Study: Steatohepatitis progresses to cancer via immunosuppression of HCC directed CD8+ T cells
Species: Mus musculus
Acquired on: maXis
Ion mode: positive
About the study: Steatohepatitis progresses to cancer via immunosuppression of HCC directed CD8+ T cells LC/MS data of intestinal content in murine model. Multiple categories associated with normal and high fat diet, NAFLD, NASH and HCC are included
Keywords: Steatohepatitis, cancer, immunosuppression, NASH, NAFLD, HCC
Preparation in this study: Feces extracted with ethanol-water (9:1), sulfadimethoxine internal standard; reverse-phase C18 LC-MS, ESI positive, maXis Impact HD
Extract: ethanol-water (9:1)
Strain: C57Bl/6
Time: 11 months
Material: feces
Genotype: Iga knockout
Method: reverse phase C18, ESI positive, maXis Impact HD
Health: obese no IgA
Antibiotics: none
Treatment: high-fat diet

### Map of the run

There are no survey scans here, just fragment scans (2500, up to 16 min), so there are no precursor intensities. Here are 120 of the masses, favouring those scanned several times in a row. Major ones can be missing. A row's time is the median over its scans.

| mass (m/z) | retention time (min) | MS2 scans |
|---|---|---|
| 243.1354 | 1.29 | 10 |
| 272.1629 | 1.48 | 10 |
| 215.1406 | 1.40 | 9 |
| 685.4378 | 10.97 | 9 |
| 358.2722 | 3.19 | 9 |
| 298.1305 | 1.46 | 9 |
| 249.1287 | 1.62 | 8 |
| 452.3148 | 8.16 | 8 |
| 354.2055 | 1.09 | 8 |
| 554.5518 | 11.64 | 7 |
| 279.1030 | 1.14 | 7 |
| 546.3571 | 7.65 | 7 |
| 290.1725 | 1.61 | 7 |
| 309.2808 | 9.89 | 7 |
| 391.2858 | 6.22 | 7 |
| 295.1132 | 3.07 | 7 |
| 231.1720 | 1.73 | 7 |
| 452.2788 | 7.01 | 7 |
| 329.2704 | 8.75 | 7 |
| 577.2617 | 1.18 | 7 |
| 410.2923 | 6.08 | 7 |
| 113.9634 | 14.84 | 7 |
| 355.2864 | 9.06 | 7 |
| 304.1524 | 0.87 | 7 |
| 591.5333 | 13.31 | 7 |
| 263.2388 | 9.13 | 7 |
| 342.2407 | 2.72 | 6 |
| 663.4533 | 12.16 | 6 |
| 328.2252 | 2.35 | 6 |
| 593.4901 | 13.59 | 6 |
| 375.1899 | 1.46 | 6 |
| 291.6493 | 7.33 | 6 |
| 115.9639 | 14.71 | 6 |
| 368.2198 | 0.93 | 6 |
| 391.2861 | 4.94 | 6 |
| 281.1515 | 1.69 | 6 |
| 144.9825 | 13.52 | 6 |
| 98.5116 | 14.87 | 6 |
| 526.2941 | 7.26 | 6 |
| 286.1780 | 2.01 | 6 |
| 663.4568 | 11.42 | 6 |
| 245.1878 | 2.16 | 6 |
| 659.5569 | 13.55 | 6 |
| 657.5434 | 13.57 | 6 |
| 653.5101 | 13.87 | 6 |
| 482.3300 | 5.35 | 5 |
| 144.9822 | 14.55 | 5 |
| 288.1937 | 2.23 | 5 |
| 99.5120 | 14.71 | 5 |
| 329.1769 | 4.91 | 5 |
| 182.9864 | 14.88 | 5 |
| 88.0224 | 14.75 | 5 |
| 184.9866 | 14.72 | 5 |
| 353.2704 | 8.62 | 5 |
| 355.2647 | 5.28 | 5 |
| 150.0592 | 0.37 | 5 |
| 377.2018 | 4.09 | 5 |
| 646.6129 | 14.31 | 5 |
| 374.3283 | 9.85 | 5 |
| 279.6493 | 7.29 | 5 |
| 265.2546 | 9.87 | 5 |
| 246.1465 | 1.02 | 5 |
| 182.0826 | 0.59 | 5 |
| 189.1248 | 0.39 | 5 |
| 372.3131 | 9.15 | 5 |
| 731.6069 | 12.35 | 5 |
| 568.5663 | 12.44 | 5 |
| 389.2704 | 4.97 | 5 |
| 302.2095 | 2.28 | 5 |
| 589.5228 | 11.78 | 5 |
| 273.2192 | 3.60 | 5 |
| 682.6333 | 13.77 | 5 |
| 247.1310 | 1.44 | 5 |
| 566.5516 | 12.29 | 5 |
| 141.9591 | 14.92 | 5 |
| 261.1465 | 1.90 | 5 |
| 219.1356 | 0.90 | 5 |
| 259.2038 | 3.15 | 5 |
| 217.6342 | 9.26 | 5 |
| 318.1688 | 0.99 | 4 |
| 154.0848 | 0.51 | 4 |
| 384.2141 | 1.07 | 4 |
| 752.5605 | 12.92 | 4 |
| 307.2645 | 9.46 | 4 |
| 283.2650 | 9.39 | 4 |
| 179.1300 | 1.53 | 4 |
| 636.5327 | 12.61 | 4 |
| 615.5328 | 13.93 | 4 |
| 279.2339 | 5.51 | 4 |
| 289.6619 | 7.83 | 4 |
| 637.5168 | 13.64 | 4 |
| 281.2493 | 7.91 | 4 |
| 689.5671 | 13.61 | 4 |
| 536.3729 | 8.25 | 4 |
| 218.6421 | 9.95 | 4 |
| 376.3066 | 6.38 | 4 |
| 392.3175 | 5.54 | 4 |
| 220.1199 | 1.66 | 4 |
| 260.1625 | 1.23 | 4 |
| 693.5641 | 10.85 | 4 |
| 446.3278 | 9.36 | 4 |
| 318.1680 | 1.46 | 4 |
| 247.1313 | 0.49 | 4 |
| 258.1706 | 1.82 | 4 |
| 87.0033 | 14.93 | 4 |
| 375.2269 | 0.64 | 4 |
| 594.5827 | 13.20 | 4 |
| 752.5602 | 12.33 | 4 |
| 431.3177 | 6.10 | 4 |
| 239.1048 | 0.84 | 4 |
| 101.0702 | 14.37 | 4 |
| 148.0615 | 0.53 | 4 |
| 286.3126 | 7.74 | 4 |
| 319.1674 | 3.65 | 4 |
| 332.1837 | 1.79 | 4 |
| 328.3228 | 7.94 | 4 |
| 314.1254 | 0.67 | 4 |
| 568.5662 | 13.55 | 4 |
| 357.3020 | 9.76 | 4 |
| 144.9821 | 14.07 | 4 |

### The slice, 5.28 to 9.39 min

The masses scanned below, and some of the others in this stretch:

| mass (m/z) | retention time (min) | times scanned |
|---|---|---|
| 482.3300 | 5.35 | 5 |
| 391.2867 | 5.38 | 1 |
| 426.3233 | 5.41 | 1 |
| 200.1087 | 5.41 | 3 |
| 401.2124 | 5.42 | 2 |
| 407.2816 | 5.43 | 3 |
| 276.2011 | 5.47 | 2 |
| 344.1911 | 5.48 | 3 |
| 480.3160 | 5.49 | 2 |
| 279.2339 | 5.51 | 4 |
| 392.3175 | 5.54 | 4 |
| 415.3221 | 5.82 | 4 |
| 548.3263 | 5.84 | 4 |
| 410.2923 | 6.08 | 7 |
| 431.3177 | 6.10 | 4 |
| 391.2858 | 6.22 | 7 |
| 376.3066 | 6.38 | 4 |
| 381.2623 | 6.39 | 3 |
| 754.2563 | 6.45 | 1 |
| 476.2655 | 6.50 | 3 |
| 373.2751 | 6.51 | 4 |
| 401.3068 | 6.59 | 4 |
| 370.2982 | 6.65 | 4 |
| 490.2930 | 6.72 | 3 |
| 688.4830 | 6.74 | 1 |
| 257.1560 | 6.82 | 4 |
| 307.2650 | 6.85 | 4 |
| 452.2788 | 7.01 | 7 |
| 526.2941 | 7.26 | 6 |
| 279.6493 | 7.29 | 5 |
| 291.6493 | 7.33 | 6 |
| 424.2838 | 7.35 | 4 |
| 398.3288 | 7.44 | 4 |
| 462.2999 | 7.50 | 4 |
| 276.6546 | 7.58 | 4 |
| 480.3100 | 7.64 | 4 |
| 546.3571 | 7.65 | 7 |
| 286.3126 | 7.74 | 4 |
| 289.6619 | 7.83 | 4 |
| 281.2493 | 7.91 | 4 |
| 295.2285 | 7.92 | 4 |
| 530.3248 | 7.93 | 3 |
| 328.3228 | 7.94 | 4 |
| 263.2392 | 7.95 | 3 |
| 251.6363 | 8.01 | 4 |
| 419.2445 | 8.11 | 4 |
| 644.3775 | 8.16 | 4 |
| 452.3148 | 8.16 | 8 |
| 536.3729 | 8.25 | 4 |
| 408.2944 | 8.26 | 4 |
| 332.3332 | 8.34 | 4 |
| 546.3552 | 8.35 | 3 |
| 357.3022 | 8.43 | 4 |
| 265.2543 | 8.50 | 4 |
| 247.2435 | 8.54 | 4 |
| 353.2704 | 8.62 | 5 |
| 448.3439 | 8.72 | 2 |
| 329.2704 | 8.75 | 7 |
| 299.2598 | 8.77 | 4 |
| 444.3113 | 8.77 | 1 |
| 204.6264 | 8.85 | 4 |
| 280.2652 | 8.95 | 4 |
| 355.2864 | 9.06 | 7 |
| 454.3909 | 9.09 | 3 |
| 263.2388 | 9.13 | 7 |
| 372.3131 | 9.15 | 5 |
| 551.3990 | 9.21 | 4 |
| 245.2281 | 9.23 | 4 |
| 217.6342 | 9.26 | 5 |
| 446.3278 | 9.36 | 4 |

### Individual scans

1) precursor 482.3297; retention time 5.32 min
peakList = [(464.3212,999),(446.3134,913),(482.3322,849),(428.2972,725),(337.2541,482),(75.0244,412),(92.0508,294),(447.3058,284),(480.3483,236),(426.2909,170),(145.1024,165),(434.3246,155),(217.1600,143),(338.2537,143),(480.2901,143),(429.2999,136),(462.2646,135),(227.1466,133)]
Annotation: Tentatively CSCCNC(=O)CCC(C)C1CCC2C3C(O)CC4CC(O)CCC4(C)C3CC(O)C12C or a related isomer (C27H47NO4S, [M+H]+). (p = 0.52). Class: Steroids and steroid derivatives.
Structure candidates for C27H47NO4S [M+H]+, most likely first: CSCCNC(=O)CCC(C)C1CCC2C3C(O)CC4CC(O)CCC4(C)C3CC(O)C12C: 0.41; CSCCNC(=O)CCC(C)C1CCC2C3C(O)C(O)C4CC(O)CCC4(C)C3CCC12C: 0.12; other: 0.47
Peaks: 482.3322 C27H48NO4S+ precursor; 464.3212 C27H46NO3S+ (H2O lost); 434.3246 C26H44NO4+ (CH4S lost); 428.2972 C27H42NOS+ (3 H2O lost); 338.2537 C20H36NOS+; 227.1466 C13H23OS+; 145.1024 C11H13+; 92.0508 C6H6N+

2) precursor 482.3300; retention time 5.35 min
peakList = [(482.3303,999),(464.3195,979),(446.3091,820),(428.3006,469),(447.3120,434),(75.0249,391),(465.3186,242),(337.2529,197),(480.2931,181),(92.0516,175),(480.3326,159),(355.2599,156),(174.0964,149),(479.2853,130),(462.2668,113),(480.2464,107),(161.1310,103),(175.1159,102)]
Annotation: Ion C27H48NO4S+, likely [M+H]+ of C27H47NO4S; structure open. (p = 0.88). Class: Steroids and steroid derivatives.
Structure candidates for C27H47NO4S [M+H]+, most likely first: CSCCNC(=O)CCC(C)C1CCC2C3C(O)C(O)C4CC(O)CCC4(C)C3CCC12C: 0.21; CSCCNC(=O)CCC(C)C1CCC2C3C(O)CC4CC(O)CCC4(C)C3CC(O)C12C: 0.20; other: 0.59
Peaks: 482.3303 C27H48NO4S+ precursor; 464.3195 C27H46NO3S+ (H2O lost); 446.3091 C27H44NO2S+ (2 H2O lost); 428.3006 C27H42NOS+ (3 H2O lost); 355.2599 C24H35O2+; 175.1159 C9H19OS+; 161.1310 C12H17+; 92.0516 C3H10NS+; 75.0249 C3H7S+

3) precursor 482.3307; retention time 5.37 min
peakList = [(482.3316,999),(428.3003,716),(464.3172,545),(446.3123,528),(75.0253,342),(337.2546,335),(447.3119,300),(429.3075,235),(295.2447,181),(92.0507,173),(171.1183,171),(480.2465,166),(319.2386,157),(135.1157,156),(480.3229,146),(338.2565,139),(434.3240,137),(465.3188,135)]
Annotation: Tentatively CSCCNC(=O)CCC(C)C1CCC2C3C(O)CC4CC(O)CCC4(C)C3CC(O)C12C or a related isomer (C27H47NO4S, [M+H]+). (p = 0.52). Class: Steroids and steroid derivatives. A better scan would help confirm this.
Structure candidates for C27H47NO4S [M+H]+, most likely first: CSCCNC(=O)CCC(C)C1CCC2C3C(O)CC4CC(O)CCC4(C)C3CC(O)C12C: 0.37; CSCCNC(=O)CCC(C)C1CCC2C3C(O)C(O)C4CC(O)CCC4(C)C3CCC12C: 0.11; other: 0.52
Peaks: 482.3316 C27H48NO4S+ precursor; 464.3172 C27H46NO3S+ (H2O lost); 446.3123 C27H44NO2S+ (2 H2O lost); 434.3240 C26H44NO4+ (CH4S lost); 428.3003 C27H42NOS+ (3 H2O lost); 295.2447 C19H35S+; 171.1183 C13H15+; 135.1157 C10H15+; 92.0507 C6H6N+; 75.0253 C3H7S+

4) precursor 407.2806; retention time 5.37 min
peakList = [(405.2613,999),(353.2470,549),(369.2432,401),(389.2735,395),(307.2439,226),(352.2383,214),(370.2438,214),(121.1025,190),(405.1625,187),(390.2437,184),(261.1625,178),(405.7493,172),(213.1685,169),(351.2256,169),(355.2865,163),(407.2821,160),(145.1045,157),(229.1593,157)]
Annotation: Best ion formula, uncertain: C24H39O5+.

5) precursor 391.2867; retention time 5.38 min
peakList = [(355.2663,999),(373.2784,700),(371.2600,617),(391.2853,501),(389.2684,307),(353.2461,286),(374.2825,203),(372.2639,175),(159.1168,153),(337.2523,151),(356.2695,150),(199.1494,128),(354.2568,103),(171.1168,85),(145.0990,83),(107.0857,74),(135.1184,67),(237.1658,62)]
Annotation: Ion formula C24H39O4+; adduct and structure open.

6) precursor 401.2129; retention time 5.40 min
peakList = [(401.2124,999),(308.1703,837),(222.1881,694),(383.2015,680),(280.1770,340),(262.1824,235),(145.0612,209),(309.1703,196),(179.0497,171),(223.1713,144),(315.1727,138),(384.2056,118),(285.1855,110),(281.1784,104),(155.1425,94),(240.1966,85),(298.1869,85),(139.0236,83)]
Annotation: Ion C19H33N2O5S+, likely [M+H]+ of C19H32N2O5S; structure open. (p = 0.79).
Peaks: 401.2124 C19H33N2O5S+ precursor; 383.2015 C19H31N2O4S+ (H2O lost); 308.1703 C17H26NO2S+ (C2H7NO3 lost); 285.1855 C16H29O2S+; 240.1966 C14H26NO2+; 155.1425 C10H19O+; 145.0612 C5H9N2O3+

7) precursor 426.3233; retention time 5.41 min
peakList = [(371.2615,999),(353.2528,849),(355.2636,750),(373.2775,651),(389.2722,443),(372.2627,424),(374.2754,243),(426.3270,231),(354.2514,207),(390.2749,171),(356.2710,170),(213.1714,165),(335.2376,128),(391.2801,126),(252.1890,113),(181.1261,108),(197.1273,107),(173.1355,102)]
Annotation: Best ion formula, uncertain: C24H44NO5+. A better scan would help confirm this.

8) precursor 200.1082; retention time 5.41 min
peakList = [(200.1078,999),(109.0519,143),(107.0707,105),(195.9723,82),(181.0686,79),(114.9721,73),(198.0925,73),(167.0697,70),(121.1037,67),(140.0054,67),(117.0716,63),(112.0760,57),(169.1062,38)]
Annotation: Best ion formula, uncertain: C13H14NO+. A better scan would help confirm this.

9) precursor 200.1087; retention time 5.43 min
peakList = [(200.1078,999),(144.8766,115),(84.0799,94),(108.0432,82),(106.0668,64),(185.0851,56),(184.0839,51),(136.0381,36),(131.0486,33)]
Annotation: Best ion formula, uncertain: C13H14NO+. A better scan would help confirm this.

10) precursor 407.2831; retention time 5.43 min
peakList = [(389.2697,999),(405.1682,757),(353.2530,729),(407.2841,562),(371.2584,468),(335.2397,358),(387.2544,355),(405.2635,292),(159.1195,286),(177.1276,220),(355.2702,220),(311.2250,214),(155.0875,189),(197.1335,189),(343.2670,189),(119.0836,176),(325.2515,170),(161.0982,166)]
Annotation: Mass differences fit H2O to 389.2697, 2 H2O to 371.2584, CH2O2 + H2O to 343.2670.

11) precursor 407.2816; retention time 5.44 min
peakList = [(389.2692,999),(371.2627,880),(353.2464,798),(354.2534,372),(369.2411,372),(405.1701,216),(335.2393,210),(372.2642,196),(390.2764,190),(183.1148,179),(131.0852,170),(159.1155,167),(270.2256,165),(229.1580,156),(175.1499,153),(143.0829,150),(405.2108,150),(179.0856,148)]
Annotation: Ion C24H39O5+, likely [M+H]+ of C24H38O5; structure open.

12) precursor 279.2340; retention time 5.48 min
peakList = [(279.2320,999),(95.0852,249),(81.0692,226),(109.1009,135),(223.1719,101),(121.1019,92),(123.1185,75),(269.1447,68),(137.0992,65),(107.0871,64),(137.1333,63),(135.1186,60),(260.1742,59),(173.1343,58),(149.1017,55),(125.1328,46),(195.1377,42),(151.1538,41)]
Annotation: Ion formula C18H31O2+; adduct and structure open.

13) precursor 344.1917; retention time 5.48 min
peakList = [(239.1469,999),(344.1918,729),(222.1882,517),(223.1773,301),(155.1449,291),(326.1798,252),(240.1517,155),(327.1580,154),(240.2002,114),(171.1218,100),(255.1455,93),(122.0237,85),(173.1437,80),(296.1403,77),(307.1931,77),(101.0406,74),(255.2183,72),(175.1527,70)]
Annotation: Best ion formula, uncertain: C17H30NO4S+. A better scan would help confirm this.

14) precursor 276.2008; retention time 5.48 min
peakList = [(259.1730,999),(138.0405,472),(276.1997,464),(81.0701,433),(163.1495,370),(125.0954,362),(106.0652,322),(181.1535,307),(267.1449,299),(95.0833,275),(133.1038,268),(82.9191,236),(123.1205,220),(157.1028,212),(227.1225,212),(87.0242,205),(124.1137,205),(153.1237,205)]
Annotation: Best ion formula, uncertain: C14H30NO2S+. A better scan would help confirm this.

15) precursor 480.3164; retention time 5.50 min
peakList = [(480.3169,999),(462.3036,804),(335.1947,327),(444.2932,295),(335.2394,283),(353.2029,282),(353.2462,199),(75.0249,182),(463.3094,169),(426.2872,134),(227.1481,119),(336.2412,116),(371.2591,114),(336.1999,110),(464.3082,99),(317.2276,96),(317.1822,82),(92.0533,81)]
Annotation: Tentatively CSCCNC(=O)CCC(C)C1CCC2C3C(=O)CC4CC(O)CCC4(C)C3CC(O)C12C or a related isomer (C27H45NO4S, [M+H]+). (p = 0.51). Class: Steroids and steroid derivatives.
Structure candidates for C27H45NO4S [M+H]+, most likely first: CSCCNC(=O)CCC(C)C1CCC2C3C(=O)CC4CC(O)CCC4(C)C3CC(O)C12C: 0.42; other: 0.58
Peaks: 480.3169 C27H46NO4S+ precursor; 462.3036 C27H44NO3S+ (H2O lost); 444.2932 C27H42NO2S+ (2 H2O lost); 353.2462 C24H33O2+; 227.1481 C13H23OS+; 92.0533 C3H10NS+; 75.0249 C3H7S+

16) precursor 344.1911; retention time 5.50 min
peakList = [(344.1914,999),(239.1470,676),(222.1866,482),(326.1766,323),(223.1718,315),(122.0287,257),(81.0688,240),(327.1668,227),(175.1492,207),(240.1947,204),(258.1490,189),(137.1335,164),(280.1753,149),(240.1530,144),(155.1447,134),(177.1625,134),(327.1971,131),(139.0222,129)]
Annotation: Ion C17H30NO4S+, likely [M+H]+ of C17H29NO4S; structure open. (p = 0.75).
Peaks: 344.1914 C17H30NO4S+ precursor; 326.1766 C17H28NO3S+ (H2O lost); 280.1753 C16H26NOS+ (CH2O2 + H2O lost); 258.1490 C16H20NO2+; 240.1947 C14H26NO2+; 239.1470 C14H23OS+; 222.1866 C14H24NO+; 177.1625 C13H21+; 175.1492 C13H19+; 139.0222 C7H7OS+; 137.1335 C10H17+; 81.0688 C6H9+

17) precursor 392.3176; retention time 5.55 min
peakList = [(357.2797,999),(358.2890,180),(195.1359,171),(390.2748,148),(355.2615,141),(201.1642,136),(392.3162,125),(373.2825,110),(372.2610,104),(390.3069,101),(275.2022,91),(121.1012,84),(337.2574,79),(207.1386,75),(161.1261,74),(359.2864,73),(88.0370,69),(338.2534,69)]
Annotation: Ion formula C24H42NO3+; adduct and structure open. (p = 0.98). Class: Steroids and steroid derivatives.
Peaks: 392.3162 C24H42NO3+ precursor; 357.2797 C24H37O2+ (H2O + NH3 lost); 275.2022 C18H27O2+; 207.1386 C13H19O2+; 201.1642 C15H21+; 121.1012 C9H13+

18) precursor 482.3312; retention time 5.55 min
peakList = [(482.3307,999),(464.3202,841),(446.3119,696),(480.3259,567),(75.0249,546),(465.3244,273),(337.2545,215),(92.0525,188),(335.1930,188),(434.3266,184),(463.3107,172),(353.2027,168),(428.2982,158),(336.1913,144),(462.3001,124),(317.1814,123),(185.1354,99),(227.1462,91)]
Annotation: Ion C27H48NO4S+, likely [M+H]+ of C27H47NO4S; structure open. (p = 0.92). Class: Steroids and steroid derivatives.
Structure candidates for C27H47NO4S [M+H]+, most likely first: CSCCNC(=O)CCC(C)C1CCC2C3C(O)C(O)C4CC(O)CCC4(C)C3CCC12C: 0.26; CSCCNC(=O)CCC(C)C1CCC2C3C(O)CC4CC(O)CCC4(C)C3CC(O)C12C: 0.11; CSCCNC1CCC2(C)C(C1)CC(O)C1C2CC(O)C2(C)C(C(C)CCC(=O)O)CCC12: 0.07; other: 0.56
Peaks: 482.3307 C27H48NO4S+ precursor; 464.3202 C27H46NO3S+ (H2O lost); 446.3119 C27H44NO2S+ (2 H2O lost); 434.3266 C26H44NO4+ (CH4S lost); 428.2982 C27H42NOS+ (3 H2O lost); 227.1462 C13H23OS+; 185.1354 C11H21S+; 92.0525 C3H10NS+; 75.0249 C3H7S+

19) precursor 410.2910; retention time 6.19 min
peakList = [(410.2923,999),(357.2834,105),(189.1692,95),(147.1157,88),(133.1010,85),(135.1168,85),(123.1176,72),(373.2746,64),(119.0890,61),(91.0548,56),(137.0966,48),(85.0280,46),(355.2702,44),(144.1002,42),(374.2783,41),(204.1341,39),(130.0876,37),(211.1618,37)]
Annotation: acylcarnitine; CAR 16:3;O; C23H39NO5; [M+H]+.
Peaks: 410.2923 C23H40NO5+ precursor; 147.1157 C11H15+; 137.0966 C9H13O+; 135.1168 C10H15+; 133.1010 C10H13+; 130.0876 C6H12NO2+; 123.1176 C9H15+; 91.0548 C7H7+; 85.0280 C4H5O2+

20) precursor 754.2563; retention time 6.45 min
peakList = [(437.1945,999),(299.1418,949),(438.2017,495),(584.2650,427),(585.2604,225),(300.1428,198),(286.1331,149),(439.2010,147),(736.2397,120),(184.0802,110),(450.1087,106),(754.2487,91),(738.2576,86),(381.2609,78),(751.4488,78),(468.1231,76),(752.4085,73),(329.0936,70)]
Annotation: Mass differences fit H2O to 736.2397. Tentative formulas, best first: C34H44NO18+, score 0.21.

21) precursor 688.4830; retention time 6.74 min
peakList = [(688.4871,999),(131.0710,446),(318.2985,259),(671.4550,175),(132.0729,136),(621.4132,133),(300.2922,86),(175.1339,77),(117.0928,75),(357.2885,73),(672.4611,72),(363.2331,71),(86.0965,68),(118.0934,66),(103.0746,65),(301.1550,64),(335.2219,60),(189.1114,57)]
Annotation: Mass differences fit NH3 to 671.4550. Fragments with one fitting formula: 86.0965 C5H12N+. Commonly read as 86.0965 (leucine or isoleucine immonium), though other structures fit.

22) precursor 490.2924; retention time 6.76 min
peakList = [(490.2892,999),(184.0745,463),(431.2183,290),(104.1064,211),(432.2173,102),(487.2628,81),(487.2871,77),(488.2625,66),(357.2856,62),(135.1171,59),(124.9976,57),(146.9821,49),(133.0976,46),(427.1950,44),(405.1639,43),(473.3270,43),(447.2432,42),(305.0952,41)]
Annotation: Ion formula C22H46NNaO7P+; adduct and structure open. (p = 0.96). Class: Glycerophospholipids.
Peaks: 490.2892 C22H46NNaO7P+ precursor; 431.2183 C19H37NaO7P+ (C3H9N lost); 146.9821 C2H5NaO4P+; 135.1171 C10H15+; 104.1064 C5H14NO+

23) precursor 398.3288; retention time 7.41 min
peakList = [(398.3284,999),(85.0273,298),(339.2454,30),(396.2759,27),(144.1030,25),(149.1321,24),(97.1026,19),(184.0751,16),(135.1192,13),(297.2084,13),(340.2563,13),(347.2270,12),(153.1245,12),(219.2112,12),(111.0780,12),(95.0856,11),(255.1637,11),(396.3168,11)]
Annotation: Ion formula C23H44NO4+; adduct and structure open. (p = 0.97). Class: Fatty Acyls.
Peaks: 398.3284 C23H44NO4+ precursor; 297.2084 C17H29O4+; 219.2112 C16H27+; 149.1321 C11H17+; 144.1030 C7H14NO2+; 97.1026 C7H13+; 85.0273 C4H5O2+

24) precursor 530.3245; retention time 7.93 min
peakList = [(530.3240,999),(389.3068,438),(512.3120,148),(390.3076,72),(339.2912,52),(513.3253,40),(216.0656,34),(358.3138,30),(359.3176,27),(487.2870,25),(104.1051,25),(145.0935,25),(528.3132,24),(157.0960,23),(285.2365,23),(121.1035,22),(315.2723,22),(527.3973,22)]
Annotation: [M+H]+ of LPE 22:4, C27H48NO7P. (p = 0.91).
Peaks: 530.3240 C27H49NO7P+ precursor; 512.3120 C27H47NO6P+ (H2O lost); 389.3068 C25H41O3+; 359.3176 C21H43O4+; 339.2912 C21H39O3+; 216.0656 C12H10NO3+

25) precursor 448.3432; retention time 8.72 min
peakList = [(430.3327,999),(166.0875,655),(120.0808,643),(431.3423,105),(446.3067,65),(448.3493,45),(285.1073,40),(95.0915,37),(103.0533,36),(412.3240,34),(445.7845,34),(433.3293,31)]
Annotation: Ion formula C27H46NO4+; adduct and structure open. (p = 1.00). Class: Carboxylic acids and derivatives.
Peaks: 430.3327 C27H44NO3+ (H2O lost); 166.0875 C9H12NO2+; 120.0808 C8H10N+

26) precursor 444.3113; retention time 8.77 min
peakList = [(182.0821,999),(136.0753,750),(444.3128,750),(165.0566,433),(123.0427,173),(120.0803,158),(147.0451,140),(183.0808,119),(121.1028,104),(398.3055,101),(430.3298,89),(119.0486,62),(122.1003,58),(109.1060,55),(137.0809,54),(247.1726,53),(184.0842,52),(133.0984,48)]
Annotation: Tentative: FA 18:2 amide of tyrosine (C27H41NO4, [M+H]+). Compound class: N-acyl amide.
Peaks: 444.3128 C27H42NO4+ precursor; 183.0808 C13H11O+; 182.0821 C9H12NO3+; 147.0451 C9H7O2+; 136.0753 C8H10NO+; 123.0427 C7H7O2+; 119.0486 C8H7O+

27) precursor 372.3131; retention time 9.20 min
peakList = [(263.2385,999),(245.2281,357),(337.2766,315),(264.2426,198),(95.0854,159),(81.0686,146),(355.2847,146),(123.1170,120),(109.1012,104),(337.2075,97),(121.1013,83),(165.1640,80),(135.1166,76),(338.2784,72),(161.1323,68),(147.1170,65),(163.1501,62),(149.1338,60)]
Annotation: Level 3: C21H38O4 | [M+NH4]+ | MG 18:2 or isomer. Class: monoacylglycerol.
Peaks: 337.2766 C21H37O3+ (H2O + NH3 lost); 263.2385 C18H31O+; 245.2281 C18H29+; 165.1640 C12H21+; 161.1323 C12H17+; 149.1338 C11H17+; 147.1170 C11H15+; 135.1166 C10H15+; 123.1170 C9H15+; 121.1013 C9H13+; 109.1012 C8H13+; 95.0854 C7H11+; 81.0686 C6H9+

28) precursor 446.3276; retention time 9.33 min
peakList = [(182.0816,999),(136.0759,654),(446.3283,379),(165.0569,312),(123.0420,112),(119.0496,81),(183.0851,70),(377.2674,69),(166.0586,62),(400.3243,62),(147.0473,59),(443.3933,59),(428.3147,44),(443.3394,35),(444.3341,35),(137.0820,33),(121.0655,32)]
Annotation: Ion formula C27H44NO4+; adduct and structure open. (p = 1.00). Class: Carboxylic acids and derivatives.
Peaks: 446.3283 C27H44NO4+ precursor; 428.3147 C27H42NO3+ (H2O lost); 400.3243 C26H42NO2+ (CH2O2 lost); 377.2674 C23H37O4+ (C4H7N lost); 182.0816 C9H12NO3+; 136.0759 C8H10NO+; 119.0496 C8H7O+

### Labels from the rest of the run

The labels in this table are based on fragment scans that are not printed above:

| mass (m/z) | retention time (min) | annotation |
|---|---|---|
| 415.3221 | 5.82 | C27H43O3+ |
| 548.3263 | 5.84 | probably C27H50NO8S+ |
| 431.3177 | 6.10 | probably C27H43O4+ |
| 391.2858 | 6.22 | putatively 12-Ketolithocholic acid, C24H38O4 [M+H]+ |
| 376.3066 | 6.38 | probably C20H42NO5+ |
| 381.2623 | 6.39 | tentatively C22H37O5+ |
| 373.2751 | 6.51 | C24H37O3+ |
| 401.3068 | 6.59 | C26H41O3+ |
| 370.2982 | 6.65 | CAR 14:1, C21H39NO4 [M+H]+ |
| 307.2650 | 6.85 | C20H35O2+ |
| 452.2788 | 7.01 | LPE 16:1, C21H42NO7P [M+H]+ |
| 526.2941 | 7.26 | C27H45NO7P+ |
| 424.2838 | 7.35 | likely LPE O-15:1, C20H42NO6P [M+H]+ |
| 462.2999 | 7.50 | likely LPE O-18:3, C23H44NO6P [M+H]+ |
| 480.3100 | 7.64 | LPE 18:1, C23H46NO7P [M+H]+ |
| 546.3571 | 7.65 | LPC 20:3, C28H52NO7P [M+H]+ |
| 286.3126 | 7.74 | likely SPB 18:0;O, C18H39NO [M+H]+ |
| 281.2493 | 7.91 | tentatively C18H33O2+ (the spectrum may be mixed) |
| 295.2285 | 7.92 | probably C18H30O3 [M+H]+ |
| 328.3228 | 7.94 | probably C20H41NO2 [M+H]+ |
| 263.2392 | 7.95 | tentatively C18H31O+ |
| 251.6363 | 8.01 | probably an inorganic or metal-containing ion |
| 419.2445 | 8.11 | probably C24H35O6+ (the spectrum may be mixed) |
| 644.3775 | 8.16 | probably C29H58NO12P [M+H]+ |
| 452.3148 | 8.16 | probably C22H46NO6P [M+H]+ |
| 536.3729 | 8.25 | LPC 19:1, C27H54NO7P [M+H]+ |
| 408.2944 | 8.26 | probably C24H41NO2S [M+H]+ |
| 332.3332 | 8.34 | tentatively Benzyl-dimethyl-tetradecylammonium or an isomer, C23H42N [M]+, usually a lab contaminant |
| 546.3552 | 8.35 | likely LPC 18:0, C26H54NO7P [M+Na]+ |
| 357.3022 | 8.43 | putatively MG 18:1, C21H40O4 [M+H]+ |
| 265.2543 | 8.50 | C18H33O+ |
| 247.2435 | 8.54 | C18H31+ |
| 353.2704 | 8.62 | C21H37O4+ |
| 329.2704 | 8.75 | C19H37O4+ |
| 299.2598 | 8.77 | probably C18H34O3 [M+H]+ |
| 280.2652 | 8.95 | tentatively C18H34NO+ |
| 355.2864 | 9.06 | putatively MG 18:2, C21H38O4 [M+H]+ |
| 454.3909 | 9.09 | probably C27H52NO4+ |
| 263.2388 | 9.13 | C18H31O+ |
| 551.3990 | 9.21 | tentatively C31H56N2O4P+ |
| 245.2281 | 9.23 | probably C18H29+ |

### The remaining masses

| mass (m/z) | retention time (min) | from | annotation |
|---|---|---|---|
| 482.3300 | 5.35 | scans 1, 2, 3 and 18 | tentatively CSCCNC(=O)CCC(C)C1CCC2C3C(O)CC4CC(O)CCC4(C)C3CC(O)C12C or an isomer, C27H47NO4S [M+H]+ |
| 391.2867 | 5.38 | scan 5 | probably C24H39O4+ |
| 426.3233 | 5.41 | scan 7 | tentatively C24H44NO5+ |
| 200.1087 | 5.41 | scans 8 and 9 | tentatively C13H14NO+ |
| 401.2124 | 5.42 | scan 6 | probably C19H32N2O5S [M+H]+ |
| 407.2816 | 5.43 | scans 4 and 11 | probably C24H38O5 [M+H]+ |
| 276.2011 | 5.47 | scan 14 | tentatively C14H30NO2S+ |
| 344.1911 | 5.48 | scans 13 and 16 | probably C17H29NO4S [M+H]+ |
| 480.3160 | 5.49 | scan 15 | tentatively CSCCNC(=O)CCC(C)C1CCC2C3C(=O)CC4CC(O)CCC4(C)C3CC(O)C12C or an isomer, C27H45NO4S [M+H]+ |
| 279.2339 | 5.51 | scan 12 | probably C18H31O2+ |
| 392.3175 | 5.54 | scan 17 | C24H42NO3+ |
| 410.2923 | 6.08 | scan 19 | CAR 16:3;O, C23H39NO5 [M+H]+ |
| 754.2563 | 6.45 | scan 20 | no label |
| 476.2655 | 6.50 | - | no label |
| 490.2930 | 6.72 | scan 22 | C22H46NNaO7P+ |
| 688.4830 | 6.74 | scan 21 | no label |
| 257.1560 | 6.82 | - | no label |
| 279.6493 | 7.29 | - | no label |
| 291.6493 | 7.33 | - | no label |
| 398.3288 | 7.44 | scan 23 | C23H44NO4+ |
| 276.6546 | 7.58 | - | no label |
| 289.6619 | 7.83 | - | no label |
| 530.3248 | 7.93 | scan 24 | LPE 22:4, C27H48NO7P [M+H]+ |
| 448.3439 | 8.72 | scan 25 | C27H46NO4+ |
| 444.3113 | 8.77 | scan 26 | tentatively FA 18:2 amide of tyrosine or an isomer, C27H41NO4 [M+H]+ |
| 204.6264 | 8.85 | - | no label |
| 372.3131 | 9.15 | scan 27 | tentatively MG 18:2 or an isomer, C21H38O4 [M+NH4]+ |
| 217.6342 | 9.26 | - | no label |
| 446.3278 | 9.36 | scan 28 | C27H44NO4+ |